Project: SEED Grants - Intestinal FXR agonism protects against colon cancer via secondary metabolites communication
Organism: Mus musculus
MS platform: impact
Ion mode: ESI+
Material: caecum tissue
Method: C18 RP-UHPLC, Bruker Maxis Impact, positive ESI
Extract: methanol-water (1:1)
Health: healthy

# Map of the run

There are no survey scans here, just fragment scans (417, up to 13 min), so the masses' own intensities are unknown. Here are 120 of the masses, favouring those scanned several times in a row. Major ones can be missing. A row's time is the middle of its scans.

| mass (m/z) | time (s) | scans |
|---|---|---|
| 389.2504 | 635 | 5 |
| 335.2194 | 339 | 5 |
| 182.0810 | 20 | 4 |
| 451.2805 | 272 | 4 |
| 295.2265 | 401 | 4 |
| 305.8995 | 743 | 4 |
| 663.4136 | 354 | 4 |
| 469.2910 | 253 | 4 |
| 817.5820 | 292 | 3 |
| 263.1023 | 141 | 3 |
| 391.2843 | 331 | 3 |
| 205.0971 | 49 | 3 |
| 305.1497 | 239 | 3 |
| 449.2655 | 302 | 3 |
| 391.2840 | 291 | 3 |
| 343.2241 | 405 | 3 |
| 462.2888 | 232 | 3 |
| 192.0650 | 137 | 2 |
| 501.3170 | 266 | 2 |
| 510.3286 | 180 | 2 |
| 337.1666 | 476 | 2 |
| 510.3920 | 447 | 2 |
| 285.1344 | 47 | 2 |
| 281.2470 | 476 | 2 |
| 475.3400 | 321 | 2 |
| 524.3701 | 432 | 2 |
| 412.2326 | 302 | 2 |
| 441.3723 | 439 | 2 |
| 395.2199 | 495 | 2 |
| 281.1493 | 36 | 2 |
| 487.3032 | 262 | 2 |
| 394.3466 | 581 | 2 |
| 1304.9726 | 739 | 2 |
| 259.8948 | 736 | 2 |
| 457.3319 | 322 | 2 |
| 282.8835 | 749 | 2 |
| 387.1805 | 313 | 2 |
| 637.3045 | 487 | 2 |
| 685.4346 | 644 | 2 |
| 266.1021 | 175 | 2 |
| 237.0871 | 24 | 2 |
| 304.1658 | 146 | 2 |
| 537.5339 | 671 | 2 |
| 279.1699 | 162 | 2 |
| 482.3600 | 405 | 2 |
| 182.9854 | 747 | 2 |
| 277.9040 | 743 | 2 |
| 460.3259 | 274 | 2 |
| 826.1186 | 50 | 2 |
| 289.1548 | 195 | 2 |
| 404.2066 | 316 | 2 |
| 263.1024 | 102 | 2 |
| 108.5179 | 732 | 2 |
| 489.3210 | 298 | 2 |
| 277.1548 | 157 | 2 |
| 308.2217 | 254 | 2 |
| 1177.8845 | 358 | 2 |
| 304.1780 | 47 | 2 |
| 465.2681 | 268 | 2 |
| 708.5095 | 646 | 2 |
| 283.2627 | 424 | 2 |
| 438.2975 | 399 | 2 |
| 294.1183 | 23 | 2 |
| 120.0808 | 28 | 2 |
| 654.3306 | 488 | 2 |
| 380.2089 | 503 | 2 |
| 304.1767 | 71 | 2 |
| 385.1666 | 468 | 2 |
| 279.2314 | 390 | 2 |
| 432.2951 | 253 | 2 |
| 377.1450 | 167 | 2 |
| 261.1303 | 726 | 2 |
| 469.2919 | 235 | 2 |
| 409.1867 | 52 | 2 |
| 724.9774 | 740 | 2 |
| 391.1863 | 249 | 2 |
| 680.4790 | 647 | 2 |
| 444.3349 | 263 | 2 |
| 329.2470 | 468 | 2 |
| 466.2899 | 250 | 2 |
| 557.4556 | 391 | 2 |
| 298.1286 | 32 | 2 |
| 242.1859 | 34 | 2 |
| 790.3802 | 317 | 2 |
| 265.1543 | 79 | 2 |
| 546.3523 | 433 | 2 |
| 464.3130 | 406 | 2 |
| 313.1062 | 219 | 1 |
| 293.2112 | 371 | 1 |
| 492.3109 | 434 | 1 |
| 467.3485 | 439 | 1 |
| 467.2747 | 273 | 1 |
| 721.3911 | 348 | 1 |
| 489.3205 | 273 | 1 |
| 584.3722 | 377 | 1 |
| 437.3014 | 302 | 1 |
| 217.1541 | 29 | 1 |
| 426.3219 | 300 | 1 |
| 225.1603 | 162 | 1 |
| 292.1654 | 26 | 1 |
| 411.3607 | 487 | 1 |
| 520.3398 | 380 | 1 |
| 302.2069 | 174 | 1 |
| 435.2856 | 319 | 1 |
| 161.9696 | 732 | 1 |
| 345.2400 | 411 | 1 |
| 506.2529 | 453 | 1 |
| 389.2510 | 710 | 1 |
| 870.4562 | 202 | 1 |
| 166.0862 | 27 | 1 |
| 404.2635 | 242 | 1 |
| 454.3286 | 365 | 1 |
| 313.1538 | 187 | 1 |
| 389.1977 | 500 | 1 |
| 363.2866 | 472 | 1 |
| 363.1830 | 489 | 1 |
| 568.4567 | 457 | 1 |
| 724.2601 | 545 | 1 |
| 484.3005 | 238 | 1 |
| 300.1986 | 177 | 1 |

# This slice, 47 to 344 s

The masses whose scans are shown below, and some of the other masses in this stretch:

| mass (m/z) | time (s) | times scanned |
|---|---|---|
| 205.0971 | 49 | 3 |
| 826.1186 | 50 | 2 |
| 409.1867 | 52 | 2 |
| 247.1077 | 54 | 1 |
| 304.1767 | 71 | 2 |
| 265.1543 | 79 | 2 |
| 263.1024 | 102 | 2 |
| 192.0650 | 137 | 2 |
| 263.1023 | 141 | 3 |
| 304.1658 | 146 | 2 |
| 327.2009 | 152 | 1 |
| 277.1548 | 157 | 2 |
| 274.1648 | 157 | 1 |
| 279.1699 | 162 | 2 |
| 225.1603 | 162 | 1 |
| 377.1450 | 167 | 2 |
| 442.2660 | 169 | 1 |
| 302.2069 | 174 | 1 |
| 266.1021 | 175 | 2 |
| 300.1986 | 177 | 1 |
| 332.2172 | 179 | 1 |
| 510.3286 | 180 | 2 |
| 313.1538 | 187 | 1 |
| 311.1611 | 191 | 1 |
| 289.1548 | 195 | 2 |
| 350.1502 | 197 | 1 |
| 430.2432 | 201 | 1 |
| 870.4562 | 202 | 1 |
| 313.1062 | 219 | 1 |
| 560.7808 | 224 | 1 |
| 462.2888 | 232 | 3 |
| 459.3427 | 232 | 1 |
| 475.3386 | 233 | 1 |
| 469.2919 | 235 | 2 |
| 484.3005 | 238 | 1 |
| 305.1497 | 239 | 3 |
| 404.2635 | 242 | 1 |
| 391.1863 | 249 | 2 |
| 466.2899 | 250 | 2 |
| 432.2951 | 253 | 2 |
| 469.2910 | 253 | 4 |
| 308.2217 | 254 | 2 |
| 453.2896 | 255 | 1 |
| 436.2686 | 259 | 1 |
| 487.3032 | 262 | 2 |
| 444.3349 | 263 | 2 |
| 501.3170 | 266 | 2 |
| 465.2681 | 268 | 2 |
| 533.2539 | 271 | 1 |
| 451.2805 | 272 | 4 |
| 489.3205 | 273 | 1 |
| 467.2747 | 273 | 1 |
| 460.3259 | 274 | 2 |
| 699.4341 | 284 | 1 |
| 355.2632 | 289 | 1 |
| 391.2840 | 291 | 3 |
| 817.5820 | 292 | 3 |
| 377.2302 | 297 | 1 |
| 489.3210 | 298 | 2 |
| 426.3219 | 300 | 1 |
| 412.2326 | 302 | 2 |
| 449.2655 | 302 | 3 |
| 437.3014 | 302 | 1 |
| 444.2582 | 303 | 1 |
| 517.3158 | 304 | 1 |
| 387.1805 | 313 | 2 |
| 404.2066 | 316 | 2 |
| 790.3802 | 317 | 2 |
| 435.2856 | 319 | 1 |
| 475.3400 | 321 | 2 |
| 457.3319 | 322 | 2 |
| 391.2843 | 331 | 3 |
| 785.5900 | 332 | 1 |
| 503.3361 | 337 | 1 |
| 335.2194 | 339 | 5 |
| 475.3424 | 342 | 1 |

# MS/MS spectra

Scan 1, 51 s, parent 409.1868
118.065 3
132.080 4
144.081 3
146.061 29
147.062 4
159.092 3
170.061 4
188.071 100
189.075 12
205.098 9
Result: The ion is C22H25N4O4+. Class: Indoles and derivatives.
Peak formulas, by exact mass: m/z 146.061 C9H8NO+; m/z 170.061 C11H8NO+; m/z 188.071 C11H10NO2+; m/z 205.098 C11H13N2O2+

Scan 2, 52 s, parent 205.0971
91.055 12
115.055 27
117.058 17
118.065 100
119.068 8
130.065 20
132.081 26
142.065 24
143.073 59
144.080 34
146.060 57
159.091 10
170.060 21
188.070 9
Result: Putatively Tryptophan (C11H12N2O2, [M+H]+): NC(Cc1c[nH]c2ccccc12)C(=O)O. Belongs to Indoles and derivatives.
Peak formulas, by exact mass: m/z 91.055 C7H7+ loss of C4H6N2O2; m/z 115.055 C9H7+ loss of C2H6N2O2; m/z 117.058 C8H7N+•; m/z 118.065 C8H8N+ loss of C3H5NO2; m/z 130.065 C9H8N+ indolylmethyl (quinolinium); m/z 132.081 C9H10N+ loss of C2H3NO2; m/z 142.065 C10H8N+ loss of CH5NO2; m/z 143.073 C10H9N+•; m/z 144.080 C10H10N+ loss of CH3NO2; m/z 146.060 C9H8NO+ loss of C2H5NO; m/z 159.091 C10H11N2+ tryptophan immonium; m/z 170.060 C11H8NO+ loss of H2O + NH3; m/z 188.070 C11H10NO2+ loss of NH3

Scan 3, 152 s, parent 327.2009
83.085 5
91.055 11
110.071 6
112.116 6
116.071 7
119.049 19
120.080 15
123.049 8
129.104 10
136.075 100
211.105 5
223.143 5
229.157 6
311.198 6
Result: Small ions: 136.075 C8H10NO+, 116.071 C5H10NO2+, 91.055 C7H7+, 83.085 C6H11+. No formula scored well. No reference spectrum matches.

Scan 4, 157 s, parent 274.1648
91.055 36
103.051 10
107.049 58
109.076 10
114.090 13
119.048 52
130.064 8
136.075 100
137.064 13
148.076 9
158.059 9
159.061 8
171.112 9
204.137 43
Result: Tentative composition C13H24NO5+.
Peak formulas, by exact mass: m/z 107.049 C7H7O+; m/z 119.048 C8H7O+; m/z 136.075 C8H10NO+; m/z 148.076 C9H10NO+; m/z 158.059 C10H8NO+

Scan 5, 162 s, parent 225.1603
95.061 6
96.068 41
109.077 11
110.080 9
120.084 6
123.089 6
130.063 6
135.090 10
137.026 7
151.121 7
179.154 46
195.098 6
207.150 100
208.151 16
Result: Tentative composition C12H21N2O2+. The call may need more than this one scan.

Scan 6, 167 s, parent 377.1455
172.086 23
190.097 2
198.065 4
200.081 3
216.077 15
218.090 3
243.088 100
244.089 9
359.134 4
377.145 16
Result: Formula C17H20N4O6, ion [M+H]+. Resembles Riboflavin (Cc1cc2nc3c(=O)[nH]c(=O)nc-3n(CC(O)C(O)C(O)CO)c2cc1C) but not peak for peak; possibly an isomer.
Peak formulas, by exact mass: m/z 172.086 C10H10N3+; m/z 243.088 C12H11N4O2+ loss of C5H10O4; m/z 359.134 C17H19N4O5+ loss of H2O; m/z 377.145 C17H21N4O6+ (precursor)

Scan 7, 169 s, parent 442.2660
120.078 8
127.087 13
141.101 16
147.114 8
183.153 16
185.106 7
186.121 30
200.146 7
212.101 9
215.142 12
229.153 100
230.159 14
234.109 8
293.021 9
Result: Tentative composition C20H36N5O6+.
Peak formulas, by exact mass: m/z 127.087 C6H11N2O+; m/z 215.142 C13H17N3+•; m/z 234.109 C8H16N3O5+
Structure candidates for C20H35N5O6 [M+H]+, most likely first: CCC(C)C(NC(=O)C1CCCN1C(=O)C(NC(=O)C(N)CC(N)=O)C(C)C)C(=O)O (in silico), p=11%; not listed, p=89%

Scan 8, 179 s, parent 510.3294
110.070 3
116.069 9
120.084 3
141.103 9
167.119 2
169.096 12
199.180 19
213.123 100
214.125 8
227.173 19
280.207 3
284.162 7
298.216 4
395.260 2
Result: Ion C25H44N5O6+, likely [M+H]+ of C25H43N5O6; structure open. Class: Polypeptides.
Peak formulas, by exact mass: m/z 141.103 C7H13N2O+; m/z 169.096 C8H13N2O2+; m/z 199.180 C11H23N2O+; m/z 213.123 C10H17N2O3+

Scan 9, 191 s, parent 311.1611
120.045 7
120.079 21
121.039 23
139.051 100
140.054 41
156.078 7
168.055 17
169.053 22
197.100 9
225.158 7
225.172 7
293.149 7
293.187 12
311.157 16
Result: Small ions: 168.055 C10H6N3+. No formula scored well. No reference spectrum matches.

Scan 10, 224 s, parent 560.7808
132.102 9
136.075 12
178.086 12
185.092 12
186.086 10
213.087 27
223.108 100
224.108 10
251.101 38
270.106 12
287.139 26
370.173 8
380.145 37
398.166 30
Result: Small ions: 132.102 C6H14NO2+. No formula scored well. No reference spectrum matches.

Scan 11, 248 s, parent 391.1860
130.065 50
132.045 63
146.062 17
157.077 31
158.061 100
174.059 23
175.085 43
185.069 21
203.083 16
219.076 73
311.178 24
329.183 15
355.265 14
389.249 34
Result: Small ions: 130.065 C9H8N+. No formula scored well. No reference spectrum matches.

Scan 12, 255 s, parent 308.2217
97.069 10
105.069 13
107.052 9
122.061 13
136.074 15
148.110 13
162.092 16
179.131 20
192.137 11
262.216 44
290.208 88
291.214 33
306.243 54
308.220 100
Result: The ion is C18H30NO3+.

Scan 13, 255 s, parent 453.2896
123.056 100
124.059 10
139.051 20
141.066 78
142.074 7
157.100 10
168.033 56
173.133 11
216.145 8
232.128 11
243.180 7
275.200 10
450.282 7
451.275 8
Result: Small ions: 141.066 C6H9N2O2+, 139.051 C6H7N2O2+. No formula scored well. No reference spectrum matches.

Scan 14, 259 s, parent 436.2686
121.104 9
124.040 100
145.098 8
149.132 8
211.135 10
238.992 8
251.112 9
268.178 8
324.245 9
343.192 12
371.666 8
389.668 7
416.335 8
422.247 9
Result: Tentative composition C24H38NO6+.
Peak formulas, by exact mass: m/z 124.040 C6H6NO2+; m/z 149.132 C11H17+; m/z 211.135 C15H17N+•

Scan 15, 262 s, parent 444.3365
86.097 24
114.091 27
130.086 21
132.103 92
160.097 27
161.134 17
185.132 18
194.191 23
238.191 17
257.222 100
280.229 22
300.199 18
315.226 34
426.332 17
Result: Small ions: 160.097 C7H14NO3+, 86.097 C5H12N+. No formula scored well. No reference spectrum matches.

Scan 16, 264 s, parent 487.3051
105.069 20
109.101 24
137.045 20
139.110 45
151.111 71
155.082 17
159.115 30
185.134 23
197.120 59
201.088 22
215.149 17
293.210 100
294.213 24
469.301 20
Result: The ion is C29H43O6+.

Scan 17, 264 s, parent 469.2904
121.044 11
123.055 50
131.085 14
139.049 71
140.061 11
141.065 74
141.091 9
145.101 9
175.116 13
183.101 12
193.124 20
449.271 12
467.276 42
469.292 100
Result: Small ions: 141.091 C8H13O2+, 141.065 C6H9N2O2+, 131.085 C10H11+, 123.055 C6H7N2O+. No formula scored well. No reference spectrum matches.

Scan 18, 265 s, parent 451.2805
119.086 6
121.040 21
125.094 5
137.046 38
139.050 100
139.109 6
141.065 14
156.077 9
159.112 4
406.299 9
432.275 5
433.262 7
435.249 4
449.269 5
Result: Small ions: 139.050 C6H7N2O2+, 119.086 C9H11+. No formula scored well. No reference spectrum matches.

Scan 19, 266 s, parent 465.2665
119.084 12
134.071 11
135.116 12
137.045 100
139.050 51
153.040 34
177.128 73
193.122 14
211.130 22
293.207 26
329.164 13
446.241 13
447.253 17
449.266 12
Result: Small ions: 139.050 C6H7N2O2+, 134.071 C7H8N3+. No formula scored well. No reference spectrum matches.

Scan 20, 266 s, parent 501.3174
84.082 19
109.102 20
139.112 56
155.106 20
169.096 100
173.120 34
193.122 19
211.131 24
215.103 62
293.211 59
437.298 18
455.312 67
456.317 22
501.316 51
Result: Tentative composition C25H45N2O8+.
Peak formulas, by exact mass: m/z 84.082 C5H10N+; m/z 109.102 C8H13+; m/z 139.112 C9H15O+; m/z 155.106 C9H15O2+; m/z 169.096 C8H13N2O2+; m/z 173.120 C12H15N+•; m/z 193.122 C12H17O2+; m/z 215.103 C9H15N2O4+; m/z 293.211 C18H29O3+; m/z 455.312 C24H43N2O6+ loss of CH2O2; m/z 501.316 C25H45N2O8+ (precursor)

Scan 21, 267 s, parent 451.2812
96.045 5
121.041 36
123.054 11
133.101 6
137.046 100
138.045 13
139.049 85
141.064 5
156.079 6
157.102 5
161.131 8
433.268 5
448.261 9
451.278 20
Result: Small ions: 137.046 C5H5N4O+, 133.101 C10H13+. No formula scored well. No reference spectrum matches.

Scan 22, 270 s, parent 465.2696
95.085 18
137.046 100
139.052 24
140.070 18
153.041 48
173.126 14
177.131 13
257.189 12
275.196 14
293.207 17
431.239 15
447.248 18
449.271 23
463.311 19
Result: Small ions: 137.046 C5H5N4O+, 95.085 C7H11+. No formula scored well. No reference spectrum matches.

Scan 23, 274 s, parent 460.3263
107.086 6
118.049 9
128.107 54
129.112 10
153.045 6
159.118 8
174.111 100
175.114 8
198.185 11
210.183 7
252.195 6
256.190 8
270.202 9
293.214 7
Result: Small ions: 128.107 C7H14NO+, 118.049 C4H8NO3+. No formula scored well. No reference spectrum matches.

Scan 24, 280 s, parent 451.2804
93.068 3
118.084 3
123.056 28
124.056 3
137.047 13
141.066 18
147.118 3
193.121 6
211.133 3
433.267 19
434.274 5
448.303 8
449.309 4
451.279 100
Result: Small ions: 141.066 C6H9N2O2+, 123.056 C6H7N2O+. No formula scored well. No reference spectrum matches.

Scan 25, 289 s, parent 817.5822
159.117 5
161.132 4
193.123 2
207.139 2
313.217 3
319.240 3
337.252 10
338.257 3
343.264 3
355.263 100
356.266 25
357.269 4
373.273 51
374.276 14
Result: The ion is C48H81O10+. Class: Steroids and steroid derivatives.
Peak formulas, by exact mass: m/z 159.117 C12H15+; m/z 337.252 C24H33O+; m/z 355.263 C24H35O2+; m/z 373.273 C24H37O3+

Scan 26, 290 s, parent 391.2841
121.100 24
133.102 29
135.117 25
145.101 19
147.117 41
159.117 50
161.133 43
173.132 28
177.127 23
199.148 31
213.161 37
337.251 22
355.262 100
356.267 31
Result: Ion C24H39O4+, likely [M+H]+ of C24H38O4; structure open. Class: Steroids and steroid derivatives.
Peak formulas, by exact mass: m/z 133.102 C10H13+; m/z 135.117 C10H15+; m/z 145.101 C11H13+; m/z 147.117 C11H15+; m/z 159.117 C12H15+; m/z 161.133 C12H17+; m/z 173.132 C13H17+; m/z 177.127 C12H17O+; m/z 199.148 C15H19+ loss of C9H20O4; m/z 355.262 C24H35O2+ loss of 2 H2O
Structure candidates, most likely first: CC(CCC(=O)O)C1CCC2C3CC(=O)C4CC(O)CCC4(C)C3CCC12C as [M+H]+, p=16%; 3beta,7beta-Dihydroxychol-5-en-24-oic Acid, CC(CCC(=O)O)C1CCC2C3C(O)C=C4CC(O)CCC4(C)C3CCC12C as [M+H]+, p=6%; Muricholic acid, CC(CCC(=O)O)C1CCC2C3C(O)C(O)C4CC(O)CCC4(C)C3CCC12C as [M+H-H2O]+, p=4%; 12alpha-hydroxy-3-oxo-5beta-cholan-24-oate, CC(CCC(=O)O)C1CCC2C3CCC4CC(=O)CCC4(C)C3CC(O)C12C as [M+H]+, p=4%; not listed, p=70%

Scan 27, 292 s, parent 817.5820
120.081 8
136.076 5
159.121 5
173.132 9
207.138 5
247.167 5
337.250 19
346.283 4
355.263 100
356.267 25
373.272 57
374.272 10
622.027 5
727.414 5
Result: The ion is C48H81O10+.

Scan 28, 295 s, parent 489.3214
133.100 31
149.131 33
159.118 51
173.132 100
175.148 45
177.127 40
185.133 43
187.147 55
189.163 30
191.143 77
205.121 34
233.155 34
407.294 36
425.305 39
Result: Ion C29H45O6+, likely [M+H]+ of C29H44O6; structure open.
Peak formulas, by exact mass: m/z 159.118 C12H15+; m/z 173.132 C13H17+; m/z 175.148 C13H19+; m/z 177.127 C12H17O+; m/z 185.133 C14H17+; m/z 189.163 C14H21+; m/z 191.143 C13H19O+; m/z 205.121 C13H17O2+; m/z 407.294 C28H39O2+; m/z 425.305 C28H41O3+ loss of CH2O2 + H2O
Structure candidates for C29H44O6 [M+H]+, most likely first: CC1(C)CCC2(C(=O)O)CCC3=C(CCC4C3(C)CCC3C4(C)CC(O)C(O)C3(C)C(=O)O)C2C1, p=15%; not listed, p=85%

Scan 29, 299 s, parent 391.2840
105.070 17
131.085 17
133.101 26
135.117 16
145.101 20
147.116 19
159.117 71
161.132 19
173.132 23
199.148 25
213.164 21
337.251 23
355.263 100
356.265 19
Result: The ion is C24H39O4+. Class: Steroids and steroid derivatives.
Peak formulas, by exact mass: m/z 105.070 C8H9+; m/z 131.085 C10H11+; m/z 133.101 C10H13+; m/z 135.117 C10H15+; m/z 145.101 C11H13+; m/z 147.116 C11H15+; m/z 159.117 C12H15+; m/z 161.132 C12H17+; m/z 173.132 C13H17+; m/z 199.148 C15H19+ loss of C9H20O4; m/z 213.164 C16H21+ loss of C8H18O4; m/z 355.263 C24H35O2+ loss of 2 H2O

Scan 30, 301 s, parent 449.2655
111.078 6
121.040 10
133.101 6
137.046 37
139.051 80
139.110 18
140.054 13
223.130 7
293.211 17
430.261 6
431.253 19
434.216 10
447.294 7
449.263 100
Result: Small ions: 139.051 C6H7N2O2+, 137.046 C5H5N4O+, 133.101 C10H13+. No formula scored well. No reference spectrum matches.

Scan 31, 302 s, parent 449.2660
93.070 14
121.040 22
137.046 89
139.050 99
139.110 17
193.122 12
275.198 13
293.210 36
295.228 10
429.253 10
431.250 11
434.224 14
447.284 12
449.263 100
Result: Small ions: 139.050 C6H7N2O2+, 93.070 C7H9+. No formula scored well. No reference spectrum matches.

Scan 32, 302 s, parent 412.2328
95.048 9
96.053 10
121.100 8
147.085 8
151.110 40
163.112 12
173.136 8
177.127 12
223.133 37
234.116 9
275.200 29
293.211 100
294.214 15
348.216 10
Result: Tentative composition C21H34NO7+.
Peak formulas, by exact mass: m/z 95.048 C6H7O+; m/z 163.112 C11H15O+; m/z 177.127 C12H17O+; m/z 223.133 C13H19O3+ loss of C8H15NO4; m/z 275.200 C18H27O2+ loss of C3H7NO5; m/z 293.211 C18H29O3+ loss of C3H5NO4; m/z 348.216 C20H30NO4+ loss of CH2O2 + H2O

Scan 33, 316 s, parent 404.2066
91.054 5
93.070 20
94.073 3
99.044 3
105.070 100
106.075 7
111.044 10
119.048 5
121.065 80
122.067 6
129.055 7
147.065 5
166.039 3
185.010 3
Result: Ion C22H30NO6+, likely [M+NH4]+ of C22H26O6; structure open.
Peak formulas, by exact mass: m/z 91.054 C7H7+; m/z 93.070 C7H9+; m/z 105.070 C8H9+; m/z 111.044 C6H7O2+; m/z 121.065 C8H9O+; m/z 129.055 C6H9O3+; m/z 147.065 C6H11O4+
Structure candidates for C22H26O6 [M+NH4]+, most likely first: Cc1ccc(C2OC3COC(c4ccc(C)cc4)OC3C(C(O)CO)O2)cc1, p=46%; Cc1ccc(C2OCC(C(O)C(O)C3COC(c4ccc(C)cc4)O3)O2)cc1, p=8%; Cc1ccccc1C1OC2COC(c3ccccc3C)OC2C(C(O)CO)O1, p=5%; Cc1ccc(C2OCC(C3OC(c4ccc(C)cc4)OC3C(O)CO)O2)cc1, p=5%; not listed, p=36%

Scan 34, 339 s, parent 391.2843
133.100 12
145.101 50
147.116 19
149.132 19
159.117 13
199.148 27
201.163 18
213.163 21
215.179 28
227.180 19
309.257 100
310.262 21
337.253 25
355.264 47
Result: Level 2: 12-Ketolithocholic acid | C24H38O4 | [M+H]+ | CC(CCC(=O)O)C1CCC2C3CCC4CC(O)CCC4(C)C3CC(=O)C12C. Compound class: Lipids and lipid-like molecules > Steroids and steroid derivatives.
Peak formulas, by exact mass: m/z 145.101 C11H13+; m/z 149.132 C11H17+; m/z 159.117 C12H15+; m/z 199.148 C15H19+ loss of C9H20O4; m/z 201.163 C15H21+ loss of C9H18O4; m/z 215.179 C16H23+ loss of C8H16O4; m/z 227.180 C17H23+ loss of C7H16O4; m/z 309.257 C23H33+; m/z 337.253 C24H33O+ loss of 3 H2O; m/z 355.264 C24H35O2+ loss of 2 H2O

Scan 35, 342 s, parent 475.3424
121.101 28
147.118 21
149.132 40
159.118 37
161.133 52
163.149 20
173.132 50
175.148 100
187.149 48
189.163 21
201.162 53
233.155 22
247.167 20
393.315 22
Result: Ion C29H47O5+, likely [M+H]+ of C29H46O5; structure open. Class: Prenol lipids.
Peak formulas, by exact mass: m/z 121.101 C9H13+; m/z 149.132 C11H17+; m/z 161.133 C12H17+; m/z 163.149 C12H19+; m/z 173.132 C13H17+; m/z 175.148 C13H19+; m/z 187.149 C14H19+; m/z 189.163 C14H21+; m/z 393.315 C28H41O+

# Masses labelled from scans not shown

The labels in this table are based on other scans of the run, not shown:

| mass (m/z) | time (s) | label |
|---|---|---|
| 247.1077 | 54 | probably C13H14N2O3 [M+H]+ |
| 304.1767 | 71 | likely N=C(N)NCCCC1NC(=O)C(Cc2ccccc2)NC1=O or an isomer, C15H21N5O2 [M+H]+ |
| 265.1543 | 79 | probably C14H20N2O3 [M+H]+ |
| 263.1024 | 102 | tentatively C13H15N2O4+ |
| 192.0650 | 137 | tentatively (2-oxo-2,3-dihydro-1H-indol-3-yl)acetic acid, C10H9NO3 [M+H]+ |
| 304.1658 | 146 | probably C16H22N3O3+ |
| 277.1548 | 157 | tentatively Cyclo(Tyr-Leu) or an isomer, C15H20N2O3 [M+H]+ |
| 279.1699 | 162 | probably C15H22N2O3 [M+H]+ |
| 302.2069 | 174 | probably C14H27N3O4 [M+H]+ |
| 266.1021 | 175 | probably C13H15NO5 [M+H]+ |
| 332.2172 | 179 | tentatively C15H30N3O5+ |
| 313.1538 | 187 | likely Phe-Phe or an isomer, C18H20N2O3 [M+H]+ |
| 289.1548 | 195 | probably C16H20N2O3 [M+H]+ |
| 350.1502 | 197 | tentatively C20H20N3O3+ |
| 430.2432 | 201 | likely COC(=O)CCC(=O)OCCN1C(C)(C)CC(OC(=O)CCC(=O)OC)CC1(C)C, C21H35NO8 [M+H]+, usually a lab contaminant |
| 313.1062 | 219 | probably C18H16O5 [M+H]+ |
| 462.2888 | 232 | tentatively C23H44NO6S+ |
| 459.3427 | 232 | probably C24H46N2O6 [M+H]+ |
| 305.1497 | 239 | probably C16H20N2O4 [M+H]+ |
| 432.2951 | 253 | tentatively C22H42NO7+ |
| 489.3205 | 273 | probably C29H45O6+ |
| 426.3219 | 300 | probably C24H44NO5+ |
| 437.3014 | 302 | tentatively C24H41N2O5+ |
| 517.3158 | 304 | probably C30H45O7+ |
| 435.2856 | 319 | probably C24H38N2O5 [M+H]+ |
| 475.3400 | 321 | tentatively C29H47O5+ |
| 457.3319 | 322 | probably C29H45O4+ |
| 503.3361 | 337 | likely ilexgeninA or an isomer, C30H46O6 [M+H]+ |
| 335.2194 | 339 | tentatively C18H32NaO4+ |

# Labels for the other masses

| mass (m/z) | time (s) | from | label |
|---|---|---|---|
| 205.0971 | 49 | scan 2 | putatively Tryptophan, C11H12N2O2 [M+H]+ |
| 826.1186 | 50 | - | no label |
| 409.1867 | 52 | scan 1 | C22H25N4O4+ |
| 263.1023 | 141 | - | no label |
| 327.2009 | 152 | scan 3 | no label |
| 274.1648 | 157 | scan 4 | tentatively C13H24NO5+ |
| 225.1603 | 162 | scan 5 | tentatively C12H21N2O2+ |
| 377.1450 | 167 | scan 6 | tentatively Riboflavin or an isomer, C17H20N4O6 [M+H]+ |
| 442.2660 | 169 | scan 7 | tentatively C20H36N5O6+ |
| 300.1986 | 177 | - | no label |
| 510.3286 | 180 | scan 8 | probably C25H43N5O6 [M+H]+ |
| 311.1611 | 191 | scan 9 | no label |
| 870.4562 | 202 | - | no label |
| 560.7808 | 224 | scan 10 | no label |
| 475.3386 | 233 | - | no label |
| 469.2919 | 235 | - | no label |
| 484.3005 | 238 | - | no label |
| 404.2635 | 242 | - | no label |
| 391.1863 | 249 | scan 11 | no label |
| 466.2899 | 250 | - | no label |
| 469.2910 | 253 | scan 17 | no label |
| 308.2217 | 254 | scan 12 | probably C18H30NO3+ |
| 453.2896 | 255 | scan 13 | no label |
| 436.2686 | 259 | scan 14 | tentatively C24H38NO6+ |
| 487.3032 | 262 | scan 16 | probably C29H43O6+ |
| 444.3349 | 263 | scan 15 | no label |
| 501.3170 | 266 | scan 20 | tentatively C25H45N2O8+ |
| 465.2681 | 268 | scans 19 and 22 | no label |
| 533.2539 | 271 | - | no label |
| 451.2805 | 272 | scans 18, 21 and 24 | no label |
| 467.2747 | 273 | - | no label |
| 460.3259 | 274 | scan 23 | no label |
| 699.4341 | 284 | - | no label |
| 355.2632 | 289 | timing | probably [M+H-2H2O]+ of the molecule that gives 391.2840 (C24H38O4) |
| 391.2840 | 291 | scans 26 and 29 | probably C24H38O4 [M+H]+ |
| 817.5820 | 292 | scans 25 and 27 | C48H81O10+ |
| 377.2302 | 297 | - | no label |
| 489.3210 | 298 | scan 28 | probably C29H44O6 [M+H]+ |
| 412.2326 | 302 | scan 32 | tentatively C21H34NO7+ |
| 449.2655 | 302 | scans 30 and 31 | no label |
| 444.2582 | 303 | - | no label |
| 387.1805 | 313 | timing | probably [M+H]+ of the molecule that gives 404.2066 (C22H26O6) |
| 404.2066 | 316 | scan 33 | probably C22H26O6 [M+NH4]+ |
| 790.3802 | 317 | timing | probably [2M+NH4]+ of the molecule that gives 404.2066 (C22H26O6) |
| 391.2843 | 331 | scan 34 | putatively 12-Ketolithocholic acid, C24H38O4 [M+H]+ |
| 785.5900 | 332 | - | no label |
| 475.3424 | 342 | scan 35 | probably C29H46O5 [M+H]+ |

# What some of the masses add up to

- At 291 s, 2 masses probably come from one molecule, C24H38O4: 391.2840 [M+H]+ and 355.2632 [M+H-2H2O]+.
- At 316 s, 3 masses probably come from one molecule, C22H26O6: 404.2066 [M+NH4]+, 387.1805 [M+H]+ and 790.3802 [2M+NH4]+.